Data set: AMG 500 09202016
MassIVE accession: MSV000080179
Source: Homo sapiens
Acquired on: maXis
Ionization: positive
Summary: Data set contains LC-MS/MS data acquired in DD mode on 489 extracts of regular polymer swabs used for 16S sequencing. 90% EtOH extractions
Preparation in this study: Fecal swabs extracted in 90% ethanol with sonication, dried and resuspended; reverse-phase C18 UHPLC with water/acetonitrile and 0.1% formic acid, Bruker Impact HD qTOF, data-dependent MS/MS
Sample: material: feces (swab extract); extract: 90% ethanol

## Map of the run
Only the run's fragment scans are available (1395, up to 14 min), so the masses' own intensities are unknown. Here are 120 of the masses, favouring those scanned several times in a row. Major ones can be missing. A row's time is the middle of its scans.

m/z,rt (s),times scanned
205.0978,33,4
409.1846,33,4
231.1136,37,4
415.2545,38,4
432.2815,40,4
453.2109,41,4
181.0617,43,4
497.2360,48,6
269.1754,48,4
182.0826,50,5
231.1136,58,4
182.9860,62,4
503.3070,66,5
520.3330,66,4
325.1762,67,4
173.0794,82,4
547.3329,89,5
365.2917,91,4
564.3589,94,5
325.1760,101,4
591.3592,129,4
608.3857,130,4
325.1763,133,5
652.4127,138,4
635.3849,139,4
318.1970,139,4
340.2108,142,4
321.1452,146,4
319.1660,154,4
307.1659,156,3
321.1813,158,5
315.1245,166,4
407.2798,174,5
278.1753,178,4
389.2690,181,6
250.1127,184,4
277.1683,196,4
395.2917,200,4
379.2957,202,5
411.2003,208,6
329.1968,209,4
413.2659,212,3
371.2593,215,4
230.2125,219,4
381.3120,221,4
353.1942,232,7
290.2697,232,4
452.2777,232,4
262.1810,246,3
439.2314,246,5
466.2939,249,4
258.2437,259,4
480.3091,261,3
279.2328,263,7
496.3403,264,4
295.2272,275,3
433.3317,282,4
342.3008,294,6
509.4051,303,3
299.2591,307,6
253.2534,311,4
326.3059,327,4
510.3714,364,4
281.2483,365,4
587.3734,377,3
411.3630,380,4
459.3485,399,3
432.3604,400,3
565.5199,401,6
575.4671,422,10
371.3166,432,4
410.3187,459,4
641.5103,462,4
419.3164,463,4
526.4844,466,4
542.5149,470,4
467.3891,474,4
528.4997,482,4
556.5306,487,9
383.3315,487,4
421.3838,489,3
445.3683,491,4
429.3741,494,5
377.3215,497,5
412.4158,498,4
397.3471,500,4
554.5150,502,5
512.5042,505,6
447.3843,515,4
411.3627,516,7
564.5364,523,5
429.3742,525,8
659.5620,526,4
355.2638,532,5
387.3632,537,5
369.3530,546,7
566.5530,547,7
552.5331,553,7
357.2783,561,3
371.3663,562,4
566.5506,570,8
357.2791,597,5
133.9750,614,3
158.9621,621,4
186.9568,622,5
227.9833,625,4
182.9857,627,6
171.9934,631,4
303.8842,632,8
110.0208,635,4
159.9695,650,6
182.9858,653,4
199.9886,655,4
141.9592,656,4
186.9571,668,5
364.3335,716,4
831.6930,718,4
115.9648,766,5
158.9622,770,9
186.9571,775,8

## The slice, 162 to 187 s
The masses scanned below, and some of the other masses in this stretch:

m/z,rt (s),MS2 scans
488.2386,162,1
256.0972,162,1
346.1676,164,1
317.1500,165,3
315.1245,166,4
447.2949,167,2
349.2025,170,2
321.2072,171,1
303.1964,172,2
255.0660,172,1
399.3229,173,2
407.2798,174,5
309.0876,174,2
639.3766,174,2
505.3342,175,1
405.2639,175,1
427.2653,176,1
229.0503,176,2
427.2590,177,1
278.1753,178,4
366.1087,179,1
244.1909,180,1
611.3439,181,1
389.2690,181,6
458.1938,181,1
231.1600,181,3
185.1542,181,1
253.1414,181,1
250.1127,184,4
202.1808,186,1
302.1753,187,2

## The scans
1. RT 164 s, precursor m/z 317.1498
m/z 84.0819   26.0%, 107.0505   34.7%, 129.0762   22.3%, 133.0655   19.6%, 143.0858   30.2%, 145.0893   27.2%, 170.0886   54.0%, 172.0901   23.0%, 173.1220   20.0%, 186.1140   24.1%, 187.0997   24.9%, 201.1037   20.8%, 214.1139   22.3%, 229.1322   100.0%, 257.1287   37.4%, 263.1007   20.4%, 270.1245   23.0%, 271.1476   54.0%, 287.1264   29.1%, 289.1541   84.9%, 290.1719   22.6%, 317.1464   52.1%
Losses from the precursor: CO to 289.1541, C2H4O2 to 257.1287. Fragments with one fitting formula: 143.0858 C11H11+. Formula: undetermined. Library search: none.

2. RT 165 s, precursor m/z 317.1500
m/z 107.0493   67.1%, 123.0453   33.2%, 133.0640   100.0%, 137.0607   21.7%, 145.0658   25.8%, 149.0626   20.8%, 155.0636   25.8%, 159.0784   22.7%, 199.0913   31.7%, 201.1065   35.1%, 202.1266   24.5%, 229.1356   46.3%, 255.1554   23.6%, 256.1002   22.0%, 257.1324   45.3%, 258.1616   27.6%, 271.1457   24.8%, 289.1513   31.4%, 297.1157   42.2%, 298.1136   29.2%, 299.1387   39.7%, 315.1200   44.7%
Tentative composition C17H21N2O4+.

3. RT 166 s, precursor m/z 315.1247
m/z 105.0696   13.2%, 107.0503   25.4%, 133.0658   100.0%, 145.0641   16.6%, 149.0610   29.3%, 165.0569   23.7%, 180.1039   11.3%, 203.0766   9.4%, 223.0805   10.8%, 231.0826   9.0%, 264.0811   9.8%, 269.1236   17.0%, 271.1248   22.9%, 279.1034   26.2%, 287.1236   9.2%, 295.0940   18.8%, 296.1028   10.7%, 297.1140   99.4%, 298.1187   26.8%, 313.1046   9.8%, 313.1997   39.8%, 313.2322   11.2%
The ion is C18H19O5+. A better scan would help confirm this. Confidence 0.90.
Candidates for C18H18O5 [M+H]+, with the chance of each:
- 5-Hydroxyenterolactone, O=C1OCC(Cc2cccc(O)c2)C1Cc1cc(O)cc(O)c1, p=0.12
- 6-Hydroxyenterolactone, O=C1OCC(Cc2cccc(O)c2)C1Cc1cc(O)ccc1O, p=0.06
- 6'-Hydroxyenterolactone, O=C1OCC(Cc2cc(O)ccc2O)C1Cc1cccc(O)c1, p=0.04
- 2-Hydroxyenterolactone, O=C1OCC(Cc2cccc(O)c2)C1Cc1cccc(O)c1O, p=0.03
- 4'-Hydroxyenterolactone, O=C1OCC(Cc2ccc(O)c(O)c2)C1Cc1cccc(O)c1, p=0.03
- other, p=0.72
Peak formulas, by exact mass:
- 297.1140 = C18H17O4+
- 279.1034 = C18H15O3+
- 149.0610 = C9H9O2+
- 133.0658 = C9H9O+
- 107.0503 = C7H7O+
- 105.0696 = C8H9+

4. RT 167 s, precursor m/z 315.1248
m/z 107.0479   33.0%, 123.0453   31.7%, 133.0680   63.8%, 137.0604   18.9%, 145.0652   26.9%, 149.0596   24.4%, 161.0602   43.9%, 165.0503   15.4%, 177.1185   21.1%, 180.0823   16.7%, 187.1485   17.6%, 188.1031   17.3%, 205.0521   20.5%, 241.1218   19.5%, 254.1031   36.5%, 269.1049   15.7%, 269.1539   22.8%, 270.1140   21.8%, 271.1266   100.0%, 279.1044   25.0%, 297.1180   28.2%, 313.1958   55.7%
Tentative composition C18H19O5+. A better scan would help confirm this.

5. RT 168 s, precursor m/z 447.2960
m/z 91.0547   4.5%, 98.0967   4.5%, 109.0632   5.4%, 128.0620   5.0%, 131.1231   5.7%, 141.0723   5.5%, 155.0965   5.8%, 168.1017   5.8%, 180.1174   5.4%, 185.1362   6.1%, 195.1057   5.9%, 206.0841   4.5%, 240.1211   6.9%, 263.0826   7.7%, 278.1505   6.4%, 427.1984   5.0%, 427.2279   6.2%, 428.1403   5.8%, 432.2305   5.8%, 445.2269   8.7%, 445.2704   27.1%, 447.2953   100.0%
Fragments with one fitting formula: 98.0967 C6H12N+, 91.0547 C7H7+. Often a marker: 91.0547 (benzyl or tropylium); isomers are possible. Formula: undetermined. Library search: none.

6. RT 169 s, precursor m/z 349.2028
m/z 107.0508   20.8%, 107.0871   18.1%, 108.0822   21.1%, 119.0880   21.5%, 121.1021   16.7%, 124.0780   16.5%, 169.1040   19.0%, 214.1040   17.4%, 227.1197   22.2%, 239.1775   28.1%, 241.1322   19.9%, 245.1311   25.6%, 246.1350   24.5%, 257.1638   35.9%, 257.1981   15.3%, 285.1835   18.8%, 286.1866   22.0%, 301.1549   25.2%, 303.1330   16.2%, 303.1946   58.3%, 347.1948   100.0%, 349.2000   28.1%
Tentative composition C20H29O5+. A better scan would help confirm this. Some main peaks are unassigned, so the spectrum may be mixed.

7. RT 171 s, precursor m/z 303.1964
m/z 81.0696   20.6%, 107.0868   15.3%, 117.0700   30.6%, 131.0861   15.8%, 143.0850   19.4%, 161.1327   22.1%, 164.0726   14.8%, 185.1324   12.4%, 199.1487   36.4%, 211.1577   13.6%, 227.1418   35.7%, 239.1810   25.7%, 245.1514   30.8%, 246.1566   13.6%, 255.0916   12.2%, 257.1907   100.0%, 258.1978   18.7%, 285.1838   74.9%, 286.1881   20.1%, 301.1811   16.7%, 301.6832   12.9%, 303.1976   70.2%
The ion is C19H27O3+.

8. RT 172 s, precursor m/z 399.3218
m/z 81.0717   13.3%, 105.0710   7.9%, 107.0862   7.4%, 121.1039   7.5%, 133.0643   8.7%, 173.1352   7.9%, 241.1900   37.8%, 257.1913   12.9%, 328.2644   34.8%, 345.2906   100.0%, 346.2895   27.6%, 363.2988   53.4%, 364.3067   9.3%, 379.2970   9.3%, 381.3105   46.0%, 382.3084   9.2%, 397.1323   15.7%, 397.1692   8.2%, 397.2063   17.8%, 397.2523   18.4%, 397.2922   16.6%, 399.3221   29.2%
Losses from the precursor: 3 H2O to 345.2906. Fragments with one fitting formula: 107.0862 C8H11+. Formula: undetermined. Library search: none.

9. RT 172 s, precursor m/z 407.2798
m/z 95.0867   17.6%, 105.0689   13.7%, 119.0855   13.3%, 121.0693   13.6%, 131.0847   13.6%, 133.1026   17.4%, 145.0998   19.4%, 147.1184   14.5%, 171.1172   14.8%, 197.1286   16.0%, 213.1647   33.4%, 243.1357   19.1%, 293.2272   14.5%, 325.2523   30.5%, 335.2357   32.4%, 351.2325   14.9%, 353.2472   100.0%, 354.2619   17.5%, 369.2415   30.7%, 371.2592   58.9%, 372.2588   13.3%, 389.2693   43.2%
The ion is C24H39O5+.

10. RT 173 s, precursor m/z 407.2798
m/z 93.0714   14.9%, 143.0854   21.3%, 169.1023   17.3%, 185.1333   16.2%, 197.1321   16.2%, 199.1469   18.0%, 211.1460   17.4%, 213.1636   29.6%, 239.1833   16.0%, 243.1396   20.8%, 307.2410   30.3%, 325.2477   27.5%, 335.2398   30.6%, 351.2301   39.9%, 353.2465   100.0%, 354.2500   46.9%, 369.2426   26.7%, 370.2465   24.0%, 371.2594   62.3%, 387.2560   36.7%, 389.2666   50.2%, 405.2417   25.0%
The ion is C24H39O5+. A better scan would help confirm this.

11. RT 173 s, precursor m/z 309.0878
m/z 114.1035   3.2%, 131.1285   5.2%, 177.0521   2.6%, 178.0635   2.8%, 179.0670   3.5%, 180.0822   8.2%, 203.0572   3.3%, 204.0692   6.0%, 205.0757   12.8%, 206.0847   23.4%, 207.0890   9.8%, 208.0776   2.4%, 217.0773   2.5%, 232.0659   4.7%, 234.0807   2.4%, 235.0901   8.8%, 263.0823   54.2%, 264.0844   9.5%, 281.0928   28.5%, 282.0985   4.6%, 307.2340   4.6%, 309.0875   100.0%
C17H13N2O4+; most likely C17H12N2O4 as [M+H]+. No structure assigned. Confidence 0.95.
Candidates for C17H12N2O4 [M+H]+, with the chance of each:
- Flazin, O=C(O)c1cc2c([nH]c3ccccc32)c(-c2ccc(CO)o2)n1, p=0.52
- O=C1c2ncccc2-c2[nH]c(=O)c3cc(CO)c(CO)cc3c21, p=0.03
- other, p=0.45
Peak formulas, by exact mass:
- 309.0875 = C17H13N2O4+ (precursor)
- 281.0928 = C16H13N2O3+
- 263.0823 = C16H11N2O2+
- 217.0773 = C15H9N2+
- 206.0847 = C14H10N2+•
- 204.0692 = C14H8N2+•
- 180.0822 = C13H10N+

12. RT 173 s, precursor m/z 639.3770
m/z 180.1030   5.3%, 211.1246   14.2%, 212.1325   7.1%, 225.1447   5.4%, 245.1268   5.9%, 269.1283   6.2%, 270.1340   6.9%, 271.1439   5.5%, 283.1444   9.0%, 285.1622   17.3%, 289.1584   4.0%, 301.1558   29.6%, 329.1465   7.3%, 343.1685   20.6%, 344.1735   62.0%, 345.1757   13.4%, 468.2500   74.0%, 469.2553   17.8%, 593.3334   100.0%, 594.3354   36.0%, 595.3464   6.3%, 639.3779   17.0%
C35H51N4O7+; most likely C35H50N4O7 as [M+H]+. No structure assigned. Confidence 0.90. Likely class: Tetrapyrroles and derivatives.
Peak formulas, by exact mass:
- 639.3779 = C35H51N4O7+ (precursor)
- 593.3334 = C33H45N4O6+
- 468.2500 = C26H34N3O5+
- 344.1735 = C19H24N2O4+•
- 343.1685 = C22H21N3O+•
- 329.1465 = C13H21N4O6+
- 301.1558 = C17H21N2O3+
- 283.1444 = C17H19N2O2+
- 271.1439 = C16H19N2O2+
- 270.1340 = C13H20NO5+
- 269.1283 = C16H17N2O2+
- 225.1447 = C8H21N2O5+
- 211.1246 = C14H15N2+
- 180.1030 = C10H14NO2+

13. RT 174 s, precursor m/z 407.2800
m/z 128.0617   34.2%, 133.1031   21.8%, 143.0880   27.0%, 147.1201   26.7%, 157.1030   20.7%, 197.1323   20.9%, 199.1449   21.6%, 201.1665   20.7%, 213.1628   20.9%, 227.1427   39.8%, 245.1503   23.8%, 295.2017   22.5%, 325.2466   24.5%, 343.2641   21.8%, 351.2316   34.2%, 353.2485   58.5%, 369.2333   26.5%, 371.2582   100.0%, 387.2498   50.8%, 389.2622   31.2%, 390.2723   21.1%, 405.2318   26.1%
The ion is C24H39O5+. Some main peaks are unassigned, so the spectrum may be mixed.

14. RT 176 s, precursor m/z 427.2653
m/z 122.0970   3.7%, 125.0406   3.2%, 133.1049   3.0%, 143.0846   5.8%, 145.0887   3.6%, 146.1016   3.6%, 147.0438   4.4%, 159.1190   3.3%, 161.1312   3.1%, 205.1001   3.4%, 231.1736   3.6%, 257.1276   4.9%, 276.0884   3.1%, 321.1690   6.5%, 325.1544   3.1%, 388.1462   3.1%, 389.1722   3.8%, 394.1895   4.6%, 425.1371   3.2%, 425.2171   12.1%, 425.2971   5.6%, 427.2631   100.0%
Fragments with one fitting formula: 122.0970 C8H12N+. Formula: undetermined. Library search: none.

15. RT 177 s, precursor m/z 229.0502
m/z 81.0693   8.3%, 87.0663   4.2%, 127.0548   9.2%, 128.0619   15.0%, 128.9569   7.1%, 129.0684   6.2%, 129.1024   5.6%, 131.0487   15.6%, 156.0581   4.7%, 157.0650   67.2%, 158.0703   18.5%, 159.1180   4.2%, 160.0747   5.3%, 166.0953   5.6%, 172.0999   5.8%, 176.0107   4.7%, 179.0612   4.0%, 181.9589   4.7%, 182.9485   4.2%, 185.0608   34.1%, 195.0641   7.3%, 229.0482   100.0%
Losses from the precursor: CO2 to 185.0608. Candidate ion formulas, none certain: C13H9O4+ 0.90. The first would be C13H8O4 as [M+H]+. If C13H9O4+: assigned ions: 185.0608 C12H9O2+, 157.0650 C11H9O+, 131.0487 C9H7O+, 127.0548 C10H7+. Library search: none.

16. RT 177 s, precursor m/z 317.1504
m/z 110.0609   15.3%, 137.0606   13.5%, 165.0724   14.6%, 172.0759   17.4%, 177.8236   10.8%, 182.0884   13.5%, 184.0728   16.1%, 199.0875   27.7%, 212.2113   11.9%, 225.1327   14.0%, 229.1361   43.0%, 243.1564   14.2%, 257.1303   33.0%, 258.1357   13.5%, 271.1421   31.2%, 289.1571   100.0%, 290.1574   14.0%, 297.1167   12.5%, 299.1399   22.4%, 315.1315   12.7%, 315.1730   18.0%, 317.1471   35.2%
C17H21N2O4+; most likely C17H20N2O4 as [M+H]+. No structure assigned.

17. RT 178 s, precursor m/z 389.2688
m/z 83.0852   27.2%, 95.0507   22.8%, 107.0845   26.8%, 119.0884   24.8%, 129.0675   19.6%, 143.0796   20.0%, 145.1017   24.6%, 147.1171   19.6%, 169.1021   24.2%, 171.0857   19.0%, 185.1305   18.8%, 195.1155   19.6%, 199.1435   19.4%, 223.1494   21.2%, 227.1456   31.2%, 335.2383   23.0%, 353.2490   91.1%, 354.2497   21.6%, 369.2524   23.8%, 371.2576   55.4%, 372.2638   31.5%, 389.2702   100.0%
The ion is C24H37O4+. Possibly formed in the source.

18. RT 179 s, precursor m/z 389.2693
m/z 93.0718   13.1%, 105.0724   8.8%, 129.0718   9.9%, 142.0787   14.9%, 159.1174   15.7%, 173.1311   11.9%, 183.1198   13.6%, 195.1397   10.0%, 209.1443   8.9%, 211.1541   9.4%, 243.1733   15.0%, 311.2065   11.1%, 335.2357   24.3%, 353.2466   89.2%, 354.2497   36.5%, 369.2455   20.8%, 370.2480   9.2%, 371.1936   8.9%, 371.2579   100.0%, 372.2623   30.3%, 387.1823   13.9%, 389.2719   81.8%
The ion is C24H37O4+. Possibly formed in the source.

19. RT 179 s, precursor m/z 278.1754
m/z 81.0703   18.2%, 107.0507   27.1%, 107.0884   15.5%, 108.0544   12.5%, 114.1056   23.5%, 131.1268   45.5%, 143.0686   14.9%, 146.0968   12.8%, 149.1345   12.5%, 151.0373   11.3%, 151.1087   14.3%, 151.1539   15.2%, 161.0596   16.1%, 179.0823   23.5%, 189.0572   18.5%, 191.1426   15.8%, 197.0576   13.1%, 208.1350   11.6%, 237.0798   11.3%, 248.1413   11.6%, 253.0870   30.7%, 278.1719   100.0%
Fragments with one fitting formula: 146.0968 C10H12N+, 81.0703 C6H9+. Formula: undetermined. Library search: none.

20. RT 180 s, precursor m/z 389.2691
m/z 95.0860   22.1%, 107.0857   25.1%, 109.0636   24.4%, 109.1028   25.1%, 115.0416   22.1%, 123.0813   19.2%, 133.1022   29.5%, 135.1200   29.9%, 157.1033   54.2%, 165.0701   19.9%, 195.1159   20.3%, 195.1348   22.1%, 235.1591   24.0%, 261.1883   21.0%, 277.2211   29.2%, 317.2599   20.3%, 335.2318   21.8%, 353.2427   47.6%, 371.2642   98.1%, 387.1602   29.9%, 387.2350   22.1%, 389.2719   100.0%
Tentative composition C24H37O4+. Some main peaks are unassigned, so the spectrum may be mixed.

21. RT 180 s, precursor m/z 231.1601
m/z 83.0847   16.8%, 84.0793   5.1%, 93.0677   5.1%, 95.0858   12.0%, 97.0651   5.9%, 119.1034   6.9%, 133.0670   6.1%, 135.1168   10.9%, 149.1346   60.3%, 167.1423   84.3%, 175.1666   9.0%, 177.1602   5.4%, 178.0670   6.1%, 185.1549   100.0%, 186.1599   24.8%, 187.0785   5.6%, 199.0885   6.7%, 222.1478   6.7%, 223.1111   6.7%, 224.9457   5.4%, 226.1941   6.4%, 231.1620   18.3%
Tentative composition C12H23O4+.

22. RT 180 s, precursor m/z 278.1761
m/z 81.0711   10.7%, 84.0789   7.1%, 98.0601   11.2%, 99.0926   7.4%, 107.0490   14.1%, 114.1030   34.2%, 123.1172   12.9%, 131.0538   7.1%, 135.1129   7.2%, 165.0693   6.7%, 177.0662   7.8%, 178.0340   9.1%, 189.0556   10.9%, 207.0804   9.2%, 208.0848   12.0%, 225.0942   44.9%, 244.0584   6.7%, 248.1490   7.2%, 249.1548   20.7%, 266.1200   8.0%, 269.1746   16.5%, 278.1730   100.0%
Fragments with one fitting formula: 123.1172 C9H15+, 114.1030 C5H12N3+, 99.0926 C5H11N2+, 98.0601 C5H8NO+. Formula: undetermined. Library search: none.

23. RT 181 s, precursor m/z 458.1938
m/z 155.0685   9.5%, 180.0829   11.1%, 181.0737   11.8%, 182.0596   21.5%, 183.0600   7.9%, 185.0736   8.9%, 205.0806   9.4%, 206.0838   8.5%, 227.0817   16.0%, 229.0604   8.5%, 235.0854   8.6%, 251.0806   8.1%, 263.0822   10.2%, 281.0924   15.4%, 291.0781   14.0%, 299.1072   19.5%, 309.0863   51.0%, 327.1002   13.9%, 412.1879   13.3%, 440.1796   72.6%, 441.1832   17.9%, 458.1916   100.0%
Losses from the precursor: CH2O2 to 412.1879. Formula: undetermined. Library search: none.

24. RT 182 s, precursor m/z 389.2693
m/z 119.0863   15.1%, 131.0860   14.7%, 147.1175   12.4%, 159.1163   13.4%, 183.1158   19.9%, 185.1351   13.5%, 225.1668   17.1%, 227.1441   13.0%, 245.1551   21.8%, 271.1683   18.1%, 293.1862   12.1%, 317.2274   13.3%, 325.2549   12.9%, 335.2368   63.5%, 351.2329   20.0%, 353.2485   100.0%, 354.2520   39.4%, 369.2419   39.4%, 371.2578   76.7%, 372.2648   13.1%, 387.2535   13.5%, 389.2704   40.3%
The ion is C24H37O4+. Confidence 1.00. Likely class: Steroids and steroid derivatives.
Peak formulas, by exact mass:
- 389.2704 = C24H37O4+ (precursor)
- 371.2578 = C24H35O3+
- 353.2485 = C24H33O2+
- 335.2368 = C24H31O+
- 325.2549 = C23H33O+
- 317.2274 = C24H29+
- 245.1551 = C16H21O2+
- 227.1441 = C16H19O+
- 147.1175 = C11H15+
- 131.0860 = C10H11+
- 119.0863 = C9H11+

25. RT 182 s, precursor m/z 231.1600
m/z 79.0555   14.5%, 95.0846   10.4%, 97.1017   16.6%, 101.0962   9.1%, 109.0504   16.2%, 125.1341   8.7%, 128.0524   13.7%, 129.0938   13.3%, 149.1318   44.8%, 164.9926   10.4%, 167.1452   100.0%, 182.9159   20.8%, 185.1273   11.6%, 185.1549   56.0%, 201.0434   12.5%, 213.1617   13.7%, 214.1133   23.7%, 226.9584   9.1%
C12H23O4+; most likely C12H22O4 as [M+H]+. No structure assigned. Some main peaks are unassigned, so the spectrum may be mixed.

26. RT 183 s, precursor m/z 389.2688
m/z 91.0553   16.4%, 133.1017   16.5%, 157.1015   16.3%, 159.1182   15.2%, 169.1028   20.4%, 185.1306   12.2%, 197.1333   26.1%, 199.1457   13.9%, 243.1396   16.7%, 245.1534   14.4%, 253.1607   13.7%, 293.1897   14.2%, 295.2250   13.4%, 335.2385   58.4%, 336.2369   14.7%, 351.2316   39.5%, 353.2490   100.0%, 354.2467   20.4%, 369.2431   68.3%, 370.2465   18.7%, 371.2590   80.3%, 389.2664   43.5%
The ion is C24H37O4+. Confidence 1.00. Likely class: Steroids and steroid derivatives.
Peak formulas, by exact mass:
- 389.2664 = C24H37O4+ (precursor)
- 371.2590 = C24H35O3+
- 353.2490 = C24H33O2+
- 335.2385 = C24H31O+
- 245.1534 = C16H21O2+
- 243.1396 = C16H19O2+
- 197.1333 = C15H17+
- 159.1182 = C12H15+
- 157.1015 = C12H13+
- 133.1017 = C10H13+
- 91.0553 = C7H7+

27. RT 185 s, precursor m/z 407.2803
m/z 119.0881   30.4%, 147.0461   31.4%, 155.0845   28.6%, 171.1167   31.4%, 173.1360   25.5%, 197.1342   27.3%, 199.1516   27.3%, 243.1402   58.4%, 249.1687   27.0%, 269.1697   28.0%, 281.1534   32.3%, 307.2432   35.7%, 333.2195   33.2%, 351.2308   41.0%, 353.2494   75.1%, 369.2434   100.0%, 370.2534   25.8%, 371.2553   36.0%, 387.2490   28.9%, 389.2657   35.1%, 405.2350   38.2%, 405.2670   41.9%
C24H39O5+; most likely C24H38O5 as [M+H]+. No structure assigned.

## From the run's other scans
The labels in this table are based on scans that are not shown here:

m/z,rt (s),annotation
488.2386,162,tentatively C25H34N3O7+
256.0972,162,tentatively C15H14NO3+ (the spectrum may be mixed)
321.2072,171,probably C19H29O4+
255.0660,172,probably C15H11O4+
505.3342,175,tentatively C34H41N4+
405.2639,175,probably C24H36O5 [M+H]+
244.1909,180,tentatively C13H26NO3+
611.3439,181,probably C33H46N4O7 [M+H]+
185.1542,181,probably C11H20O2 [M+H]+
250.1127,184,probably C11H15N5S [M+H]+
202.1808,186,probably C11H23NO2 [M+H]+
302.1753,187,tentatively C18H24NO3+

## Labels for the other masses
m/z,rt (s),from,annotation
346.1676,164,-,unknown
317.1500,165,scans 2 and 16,probably C17H20N2O4 [M+H]+
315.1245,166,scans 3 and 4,probably C18H19O5+
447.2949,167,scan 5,unknown
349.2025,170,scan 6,tentatively C20H29O5+ (the spectrum may be mixed)
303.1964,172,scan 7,probably C19H27O3+
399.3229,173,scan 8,unknown
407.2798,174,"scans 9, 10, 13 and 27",probably C24H38O5 [M+H]+
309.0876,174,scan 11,probably C17H12N2O4 [M+H]+
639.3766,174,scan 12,probably C35H50N4O7 [M+H]+
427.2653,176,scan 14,unknown
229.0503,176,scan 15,unknown
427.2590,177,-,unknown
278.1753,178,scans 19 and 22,unknown
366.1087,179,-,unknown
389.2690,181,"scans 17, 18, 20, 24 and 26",probably C24H37O4+
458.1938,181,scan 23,unknown
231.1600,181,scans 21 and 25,probably C12H22O4 [M+H]+ (the spectrum may be mixed)
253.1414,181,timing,probably [M+Na]+ of the molecule that gives 231.1600 (C12H22O4)

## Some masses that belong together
- At 181 s, 2 masses probably come from one molecule, C12H22O4: 231.1600 [M+H]+ and 253.1414 [M+Na]+.